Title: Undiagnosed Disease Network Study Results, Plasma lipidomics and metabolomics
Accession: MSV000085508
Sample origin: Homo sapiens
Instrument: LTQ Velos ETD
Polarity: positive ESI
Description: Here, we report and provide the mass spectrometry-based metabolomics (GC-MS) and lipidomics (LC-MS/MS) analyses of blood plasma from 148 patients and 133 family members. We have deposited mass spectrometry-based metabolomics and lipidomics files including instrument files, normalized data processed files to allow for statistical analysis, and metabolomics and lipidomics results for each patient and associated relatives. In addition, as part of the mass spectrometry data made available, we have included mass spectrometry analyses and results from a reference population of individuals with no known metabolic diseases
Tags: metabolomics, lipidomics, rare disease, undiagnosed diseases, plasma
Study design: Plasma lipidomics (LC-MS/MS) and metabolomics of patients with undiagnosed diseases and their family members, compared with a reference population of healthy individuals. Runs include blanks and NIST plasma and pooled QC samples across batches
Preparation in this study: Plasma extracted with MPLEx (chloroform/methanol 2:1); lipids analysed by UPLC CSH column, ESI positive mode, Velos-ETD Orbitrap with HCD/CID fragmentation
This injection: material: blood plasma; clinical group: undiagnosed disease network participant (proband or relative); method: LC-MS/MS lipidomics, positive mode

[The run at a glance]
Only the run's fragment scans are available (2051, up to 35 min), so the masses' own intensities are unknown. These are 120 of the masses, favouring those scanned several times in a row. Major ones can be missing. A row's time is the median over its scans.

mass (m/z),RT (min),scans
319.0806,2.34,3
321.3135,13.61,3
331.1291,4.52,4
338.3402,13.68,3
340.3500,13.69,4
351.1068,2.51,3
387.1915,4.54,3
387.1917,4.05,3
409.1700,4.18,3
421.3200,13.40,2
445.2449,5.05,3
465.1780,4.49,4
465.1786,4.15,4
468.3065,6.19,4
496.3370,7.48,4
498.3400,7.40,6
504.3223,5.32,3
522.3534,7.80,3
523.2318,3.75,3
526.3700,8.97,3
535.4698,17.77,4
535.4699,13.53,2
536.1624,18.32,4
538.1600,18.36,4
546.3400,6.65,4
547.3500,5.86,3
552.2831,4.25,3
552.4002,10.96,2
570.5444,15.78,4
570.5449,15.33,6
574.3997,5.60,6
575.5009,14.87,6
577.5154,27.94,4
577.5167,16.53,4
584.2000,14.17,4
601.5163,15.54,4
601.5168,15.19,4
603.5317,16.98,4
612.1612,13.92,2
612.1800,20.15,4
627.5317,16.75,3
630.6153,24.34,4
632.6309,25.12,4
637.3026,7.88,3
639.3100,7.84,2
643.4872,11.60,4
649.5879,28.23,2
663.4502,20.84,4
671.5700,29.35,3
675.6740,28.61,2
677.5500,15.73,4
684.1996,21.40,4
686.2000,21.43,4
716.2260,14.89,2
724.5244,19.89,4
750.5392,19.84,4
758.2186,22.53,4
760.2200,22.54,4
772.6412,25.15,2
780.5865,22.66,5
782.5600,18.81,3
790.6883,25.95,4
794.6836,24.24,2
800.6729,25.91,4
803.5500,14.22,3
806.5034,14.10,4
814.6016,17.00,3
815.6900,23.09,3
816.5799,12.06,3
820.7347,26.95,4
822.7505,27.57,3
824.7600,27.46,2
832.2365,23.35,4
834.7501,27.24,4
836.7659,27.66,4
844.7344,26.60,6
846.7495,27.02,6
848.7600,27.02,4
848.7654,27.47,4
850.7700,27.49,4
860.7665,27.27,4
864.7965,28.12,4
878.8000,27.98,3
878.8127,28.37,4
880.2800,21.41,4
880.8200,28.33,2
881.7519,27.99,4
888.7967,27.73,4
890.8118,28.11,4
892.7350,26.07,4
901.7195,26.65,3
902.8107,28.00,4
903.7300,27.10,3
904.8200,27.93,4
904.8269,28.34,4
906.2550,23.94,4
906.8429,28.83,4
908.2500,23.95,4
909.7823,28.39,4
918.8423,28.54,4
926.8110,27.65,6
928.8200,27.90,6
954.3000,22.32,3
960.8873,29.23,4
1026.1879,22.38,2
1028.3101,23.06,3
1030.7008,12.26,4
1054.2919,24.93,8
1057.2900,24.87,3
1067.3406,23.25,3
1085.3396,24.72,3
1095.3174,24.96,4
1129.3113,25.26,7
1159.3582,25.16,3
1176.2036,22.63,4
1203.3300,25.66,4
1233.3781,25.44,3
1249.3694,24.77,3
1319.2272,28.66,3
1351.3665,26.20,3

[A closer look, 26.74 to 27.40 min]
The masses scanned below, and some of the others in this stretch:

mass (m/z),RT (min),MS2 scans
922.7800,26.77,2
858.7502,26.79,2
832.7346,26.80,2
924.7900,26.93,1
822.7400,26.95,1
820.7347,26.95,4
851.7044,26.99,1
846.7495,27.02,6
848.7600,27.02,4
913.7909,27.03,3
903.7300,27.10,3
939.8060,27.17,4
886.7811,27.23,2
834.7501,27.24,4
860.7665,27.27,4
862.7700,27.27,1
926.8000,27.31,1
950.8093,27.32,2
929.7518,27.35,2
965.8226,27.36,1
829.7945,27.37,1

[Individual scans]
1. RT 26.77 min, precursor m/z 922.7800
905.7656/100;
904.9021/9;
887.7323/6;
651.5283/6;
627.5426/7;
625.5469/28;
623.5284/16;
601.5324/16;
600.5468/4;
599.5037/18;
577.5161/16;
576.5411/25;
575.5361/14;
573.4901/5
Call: Ion formula C59H104NO6+; adduct and structure open.

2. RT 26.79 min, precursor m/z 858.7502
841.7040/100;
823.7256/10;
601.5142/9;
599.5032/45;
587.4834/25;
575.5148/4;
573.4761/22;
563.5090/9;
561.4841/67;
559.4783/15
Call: Ion formula C54H100NO6+; adduct and structure open. Likely class: Glycerolipids.
Annotated peaks: m/z 561.4841 C36H65O4+; m/z 573.4761 C36H63NO4+•; m/z 599.5032 C39H67O4+; m/z 601.5142 C39H69O4+

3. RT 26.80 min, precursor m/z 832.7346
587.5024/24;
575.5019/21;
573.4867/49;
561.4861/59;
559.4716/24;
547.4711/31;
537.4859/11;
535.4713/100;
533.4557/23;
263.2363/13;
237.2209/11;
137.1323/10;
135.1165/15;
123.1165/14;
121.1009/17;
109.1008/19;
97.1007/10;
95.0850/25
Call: Lipid: TG 49:3 (C52H94O6, [M+NH4]+).
Annotated peaks: m/z 95.0850 C7H11+; m/z 97.1007 C7H13+; m/z 109.1008 C8H13+; m/z 121.1009 C9H13+; m/z 123.1165 C9H15+; m/z 135.1165 C10H15+; m/z 137.1323 C10H17+; m/z 237.2209 C16H29O+; m/z 263.2363 C18H31O+; m/z 533.4557 C34H61O4+; m/z 535.4713 C34H63O4+; m/z 537.4859 C34H65O4+; m/z 547.4711 C35H63O4+; m/z 559.4716 C36H63O4+; m/z 561.4861 C36H65O4+; m/z 573.4867 C37H65O4+; m/z 575.5019 C37H67O4+; m/z 587.5024 C38H67O4+

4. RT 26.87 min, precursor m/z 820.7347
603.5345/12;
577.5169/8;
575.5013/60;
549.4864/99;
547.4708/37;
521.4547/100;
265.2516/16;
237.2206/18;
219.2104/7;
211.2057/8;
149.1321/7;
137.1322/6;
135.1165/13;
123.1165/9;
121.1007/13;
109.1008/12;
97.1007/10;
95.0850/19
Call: [M+NH4]+ of TG 48:2, C51H94O6 (rule-based lipid annotation).
Annotated peaks: m/z 95.0850 C7H11+; m/z 97.1007 C7H13+; m/z 109.1008 C8H13+; m/z 121.1007 C9H13+; m/z 123.1165 C9H15+; m/z 135.1165 C10H15+; m/z 137.1322 C10H17+; m/z 149.1321 C11H17+; m/z 211.2057 C14H27O+; m/z 219.2104 C16H27+; m/z 237.2206 C16H29O+; m/z 265.2516 C18H33O+; m/z 521.4547 C33H61O4+; m/z 547.4708 C35H63O4+; m/z 549.4864 C35H65O4+; m/z 575.5013 C37H67O4+; m/z 577.5169 C37H69O4+; m/z 603.5345 C39H71O4+

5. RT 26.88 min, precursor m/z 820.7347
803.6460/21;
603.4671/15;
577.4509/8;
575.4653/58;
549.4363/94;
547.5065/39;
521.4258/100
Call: Best ion formula, uncertain: C51H98NO6+. Much of the strong signal is not assigned to this ion.

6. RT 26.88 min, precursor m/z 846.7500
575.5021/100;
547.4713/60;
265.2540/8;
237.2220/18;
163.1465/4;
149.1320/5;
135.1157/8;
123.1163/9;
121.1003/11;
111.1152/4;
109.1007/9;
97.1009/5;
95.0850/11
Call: triacylglycerol; TG 50:3; C53H96O6; [M+NH4]+.
Annotated peaks: m/z 95.0850 C7H11+; m/z 97.1009 C7H13+; m/z 109.1007 C8H13+; m/z 121.1003 C9H13+; m/z 123.1163 C9H15+; m/z 135.1157 C10H15+; m/z 149.1320 C11H17+; m/z 547.4713 C35H63O4+; m/z 575.5021 C37H67O4+

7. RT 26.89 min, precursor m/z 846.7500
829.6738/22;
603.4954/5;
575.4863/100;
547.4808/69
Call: Ion formula C53H100NO6+; adduct and structure open. Likely class: Glycerolipids. This scan alone may not settle the call.
Annotated peaks: m/z 575.4863 C36H65NO4+•; m/z 603.4954 C38H67O5+

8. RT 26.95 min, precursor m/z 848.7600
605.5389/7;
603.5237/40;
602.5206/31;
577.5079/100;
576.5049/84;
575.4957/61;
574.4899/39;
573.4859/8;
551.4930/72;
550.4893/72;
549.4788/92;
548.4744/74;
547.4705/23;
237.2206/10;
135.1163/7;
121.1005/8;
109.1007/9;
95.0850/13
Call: Best ion formula, uncertain: C53H100NO6+. What was isolated is the M+2 isotope of that ion.

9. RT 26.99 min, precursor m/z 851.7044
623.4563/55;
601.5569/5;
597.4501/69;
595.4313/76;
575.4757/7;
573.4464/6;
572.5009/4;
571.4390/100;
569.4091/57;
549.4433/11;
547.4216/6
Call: Comes out with scan 6, and the two masses fit one molecule, C53H96O6, as [M+NH4]+ there and [M+Na]+ here. The ion is then C53H96NaO6+.

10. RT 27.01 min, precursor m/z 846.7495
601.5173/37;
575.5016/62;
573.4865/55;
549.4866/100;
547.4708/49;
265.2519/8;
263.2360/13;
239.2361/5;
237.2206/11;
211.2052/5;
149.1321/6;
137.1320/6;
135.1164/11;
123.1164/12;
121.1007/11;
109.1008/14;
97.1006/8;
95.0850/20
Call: [M+NH4]+ of TG 50:3, C53H96O6 (rule-based lipid annotation).
Annotated peaks: m/z 95.0850 C7H11+; m/z 97.1006 C7H13+; m/z 109.1008 C8H13+; m/z 121.1007 C9H13+; m/z 123.1164 C9H15+; m/z 135.1164 C10H15+; m/z 137.1320 C10H17+; m/z 149.1321 C11H17+; m/z 211.2052 C14H27O+; m/z 237.2206 C16H29O+; m/z 239.2361 C16H31O+; m/z 263.2360 C18H31O+; m/z 265.2519 C18H33O+; m/z 547.4708 C35H63O4+; m/z 549.4866 C35H65O4+; m/z 573.4865 C37H65O4+; m/z 575.5016 C37H67O4+; m/z 601.5173 C39H69O4+

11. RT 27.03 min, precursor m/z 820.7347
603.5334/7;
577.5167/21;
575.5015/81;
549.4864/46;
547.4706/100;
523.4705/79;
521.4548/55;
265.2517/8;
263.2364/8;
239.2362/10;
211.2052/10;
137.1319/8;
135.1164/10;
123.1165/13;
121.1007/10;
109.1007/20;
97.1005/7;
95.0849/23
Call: Level 3: TG 48:2 | C51H94O6 | [M+NH4]+.
Annotated peaks: m/z 95.0849 C7H11+; m/z 97.1005 C7H13+; m/z 109.1007 C8H13+; m/z 121.1007 C9H13+; m/z 123.1165 C9H15+; m/z 135.1164 C10H15+; m/z 137.1319 C10H17+; m/z 211.2052 C14H27O+; m/z 239.2362 C16H31O+; m/z 263.2364 C18H31O+; m/z 265.2517 C18H33O+; m/z 521.4548 C33H61O4+; m/z 523.4705 C33H63O4+; m/z 547.4706 C35H63O4+; m/z 549.4864 C35H65O4+; m/z 575.5015 C37H67O4+; m/z 577.5167 C37H69O4+; m/z 603.5334 C39H71O4+

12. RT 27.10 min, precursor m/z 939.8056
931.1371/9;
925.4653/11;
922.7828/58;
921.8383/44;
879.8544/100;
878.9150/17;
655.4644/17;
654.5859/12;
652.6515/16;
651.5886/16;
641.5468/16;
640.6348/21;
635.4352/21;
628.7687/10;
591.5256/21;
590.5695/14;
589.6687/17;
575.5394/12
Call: Best ion formula, uncertain: C59H107N2O6+. This ion alone may not settle the call.

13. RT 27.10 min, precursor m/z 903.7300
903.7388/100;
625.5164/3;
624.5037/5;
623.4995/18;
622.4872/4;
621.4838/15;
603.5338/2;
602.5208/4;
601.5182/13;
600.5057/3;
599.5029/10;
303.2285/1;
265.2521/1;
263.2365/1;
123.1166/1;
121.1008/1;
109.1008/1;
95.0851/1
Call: C57H100NaO6+; most likely C57H100O6 as [M+Na]+. No structure assigned. Likely class: Glycerolipids.
Annotated peaks: m/z 95.0851 C7H11+; m/z 109.1008 C8H13+; m/z 121.1008 C9H13+; m/z 123.1166 C9H15+; m/z 263.2365 C18H31O+; m/z 265.2521 C18H33O+; m/z 303.2285 C18H32NaO2+; m/z 599.5029 C39H67O4+; m/z 903.7388 C57H100NaO6+ (precursor)

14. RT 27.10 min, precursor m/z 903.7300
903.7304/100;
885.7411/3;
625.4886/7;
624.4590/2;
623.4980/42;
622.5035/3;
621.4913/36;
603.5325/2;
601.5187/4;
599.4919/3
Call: Best ion formula, uncertain: C57H98NaO6+.

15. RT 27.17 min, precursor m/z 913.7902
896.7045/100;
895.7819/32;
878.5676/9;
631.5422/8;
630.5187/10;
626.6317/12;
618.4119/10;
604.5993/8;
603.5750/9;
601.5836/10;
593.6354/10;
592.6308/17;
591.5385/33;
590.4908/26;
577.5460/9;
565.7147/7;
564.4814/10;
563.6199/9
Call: Best ion formula, uncertain: C57H105N2O6+. This ion alone may not settle the call.
Annotated peaks: m/z 563.6199 C38H79N2+; m/z 577.5460 C40H69N2+; m/z 590.4908 C37H66O5+•; m/z 591.5385 C41H69NO+•; m/z 593.6354 C39H81N2O+; m/z 601.5836 C36H77N2O4+; m/z 604.5993 C40H78NO2+; m/z 630.5187 C40H70O5+•; m/z 631.5422 C39H71N2O4+; m/z 895.7819 C57H103N2O5+

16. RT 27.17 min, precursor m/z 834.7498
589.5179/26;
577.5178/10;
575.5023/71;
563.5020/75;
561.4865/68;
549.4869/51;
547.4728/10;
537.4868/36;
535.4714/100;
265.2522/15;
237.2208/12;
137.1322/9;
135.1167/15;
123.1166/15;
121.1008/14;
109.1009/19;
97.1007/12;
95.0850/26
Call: [M+NH4]+ of TG 49:2, C52H96O6 (rule-based lipid annotation).
Annotated peaks: m/z 95.0850 C7H11+; m/z 97.1007 C7H13+; m/z 109.1009 C8H13+; m/z 121.1008 C9H13+; m/z 123.1166 C9H15+; m/z 135.1167 C10H15+; m/z 137.1322 C10H17+; m/z 237.2208 C16H29O+; m/z 265.2522 C18H33O+; m/z 535.4714 C34H63O4+; m/z 537.4868 C34H65O4+; m/z 547.4728 C35H63O4+; m/z 549.4869 C35H65O4+; m/z 561.4865 C36H65O4+; m/z 563.5020 C36H67O4+; m/z 575.5023 C37H67O4+; m/z 577.5178 C37H69O4+; m/z 589.5179 C38H69O4+

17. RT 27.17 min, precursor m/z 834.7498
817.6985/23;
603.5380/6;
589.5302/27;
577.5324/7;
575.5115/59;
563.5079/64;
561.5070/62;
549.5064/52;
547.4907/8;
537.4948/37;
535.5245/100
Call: Ion formula C52H100NO6+; adduct and structure open. This scan alone may not settle the call.

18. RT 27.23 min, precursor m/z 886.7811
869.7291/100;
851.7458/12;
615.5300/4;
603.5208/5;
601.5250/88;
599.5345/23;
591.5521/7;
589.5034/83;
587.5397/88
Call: Best ion formula, uncertain: C56H104NO6+.
Annotated peaks: m/z 587.5397 C39H71O3+; m/z 589.5034 C37H67NO4+•; m/z 615.5300 C40H71O4+; m/z 851.7458 C56H99O5+

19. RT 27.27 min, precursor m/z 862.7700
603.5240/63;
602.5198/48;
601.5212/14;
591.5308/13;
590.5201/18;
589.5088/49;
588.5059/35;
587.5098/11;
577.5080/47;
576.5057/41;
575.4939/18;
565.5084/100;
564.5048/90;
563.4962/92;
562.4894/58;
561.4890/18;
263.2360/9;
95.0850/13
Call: Best ion formula, uncertain: C54H102NO6+. What was isolated is the M+2 isotope of that ion.

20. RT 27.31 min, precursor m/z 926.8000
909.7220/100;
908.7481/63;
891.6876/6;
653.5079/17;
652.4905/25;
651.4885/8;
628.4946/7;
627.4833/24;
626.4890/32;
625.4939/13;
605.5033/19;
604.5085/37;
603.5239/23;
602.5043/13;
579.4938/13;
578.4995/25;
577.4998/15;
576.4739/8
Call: Best ion formula, uncertain: C59H106NO6+. What was isolated is the M+2 isotope of that ion.

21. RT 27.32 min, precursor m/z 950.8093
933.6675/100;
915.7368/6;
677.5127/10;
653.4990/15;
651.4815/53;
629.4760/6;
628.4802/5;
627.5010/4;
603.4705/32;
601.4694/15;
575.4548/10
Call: Best ion formula, uncertain: C61H108NO6+. This scan alone may not settle the call. Much of the strong signal is not assigned to this ion.

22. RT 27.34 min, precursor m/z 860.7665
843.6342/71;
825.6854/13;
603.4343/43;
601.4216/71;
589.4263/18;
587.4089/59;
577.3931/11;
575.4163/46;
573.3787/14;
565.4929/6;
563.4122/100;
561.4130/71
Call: Best ion formula, uncertain: C54H102NO6+. This scan alone may not settle the call. Much of the strong signal is not assigned to this ion.

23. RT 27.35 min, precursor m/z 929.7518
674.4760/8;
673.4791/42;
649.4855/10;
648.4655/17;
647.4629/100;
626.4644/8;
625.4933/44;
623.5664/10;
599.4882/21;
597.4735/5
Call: Best ion formula, uncertain: C59H102NaO6+.
Annotated peaks: m/z 625.4933 C42H66NaO2+; m/z 647.4629 C40H64NaO5+; m/z 673.4791 C42H66NaO5+

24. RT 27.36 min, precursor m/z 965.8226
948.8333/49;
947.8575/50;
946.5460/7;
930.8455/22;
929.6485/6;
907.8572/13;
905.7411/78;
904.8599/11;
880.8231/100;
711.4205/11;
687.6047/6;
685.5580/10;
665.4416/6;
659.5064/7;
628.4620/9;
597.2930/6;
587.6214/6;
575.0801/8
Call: Best ion formula, uncertain: C61H109N2O6+. This ion alone may not settle the call.
Annotated peaks: m/z 587.6214 C40H79N2+; m/z 880.8231 C59H108O4+•; m/z 905.7411 C58H99NO6+•

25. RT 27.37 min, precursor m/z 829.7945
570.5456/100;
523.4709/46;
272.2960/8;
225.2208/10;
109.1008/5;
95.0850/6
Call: Small ions: 109.1008 C8H13+, 95.0850 C7H11+.

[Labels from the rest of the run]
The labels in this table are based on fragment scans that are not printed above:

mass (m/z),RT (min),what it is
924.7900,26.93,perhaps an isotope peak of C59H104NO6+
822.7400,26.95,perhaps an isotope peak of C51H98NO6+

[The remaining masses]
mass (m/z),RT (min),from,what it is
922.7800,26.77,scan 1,probably C59H104NO6+
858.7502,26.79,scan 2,C54H100NO6+
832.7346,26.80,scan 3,"TG 49:3, C52H94O6 [M+NH4]+"
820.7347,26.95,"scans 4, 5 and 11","TG 48:2, C51H94O6 [M+NH4]+"
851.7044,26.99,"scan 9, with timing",probably [M+Na]+ of the molecule that gives 846.7495 (TG 50:3)
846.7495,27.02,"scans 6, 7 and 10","TG 50:3, C53H96O6 [M+NH4]+"
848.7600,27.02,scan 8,perhaps an isotope peak of C53H100NO6+
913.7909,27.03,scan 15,tentatively C57H105N2O6+
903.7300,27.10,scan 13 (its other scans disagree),probably C57H100O6 [M+Na]+
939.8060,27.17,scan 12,tentatively C59H107N2O6+
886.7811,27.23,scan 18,tentatively C56H104NO6+
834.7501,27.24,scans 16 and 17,"TG 49:2, C52H96O6 [M+NH4]+"
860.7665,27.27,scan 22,tentatively C54H102NO6+ (the spectrum may be mixed)
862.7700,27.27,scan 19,perhaps an isotope peak of C54H102NO6+
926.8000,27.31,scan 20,perhaps an isotope peak of C59H106NO6+
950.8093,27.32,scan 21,tentatively C61H108NO6+ (the spectrum may be mixed)
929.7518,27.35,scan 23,tentatively C59H102NaO6+
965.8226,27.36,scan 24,tentatively C61H109N2O6+
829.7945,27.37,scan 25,unlabelled

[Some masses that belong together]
- At 27.02 min, 2 masses probably come from one molecule, TG 50:3 (C53H96O6): 846.7495 [M+NH4]+ and 851.7044 [M+Na]+.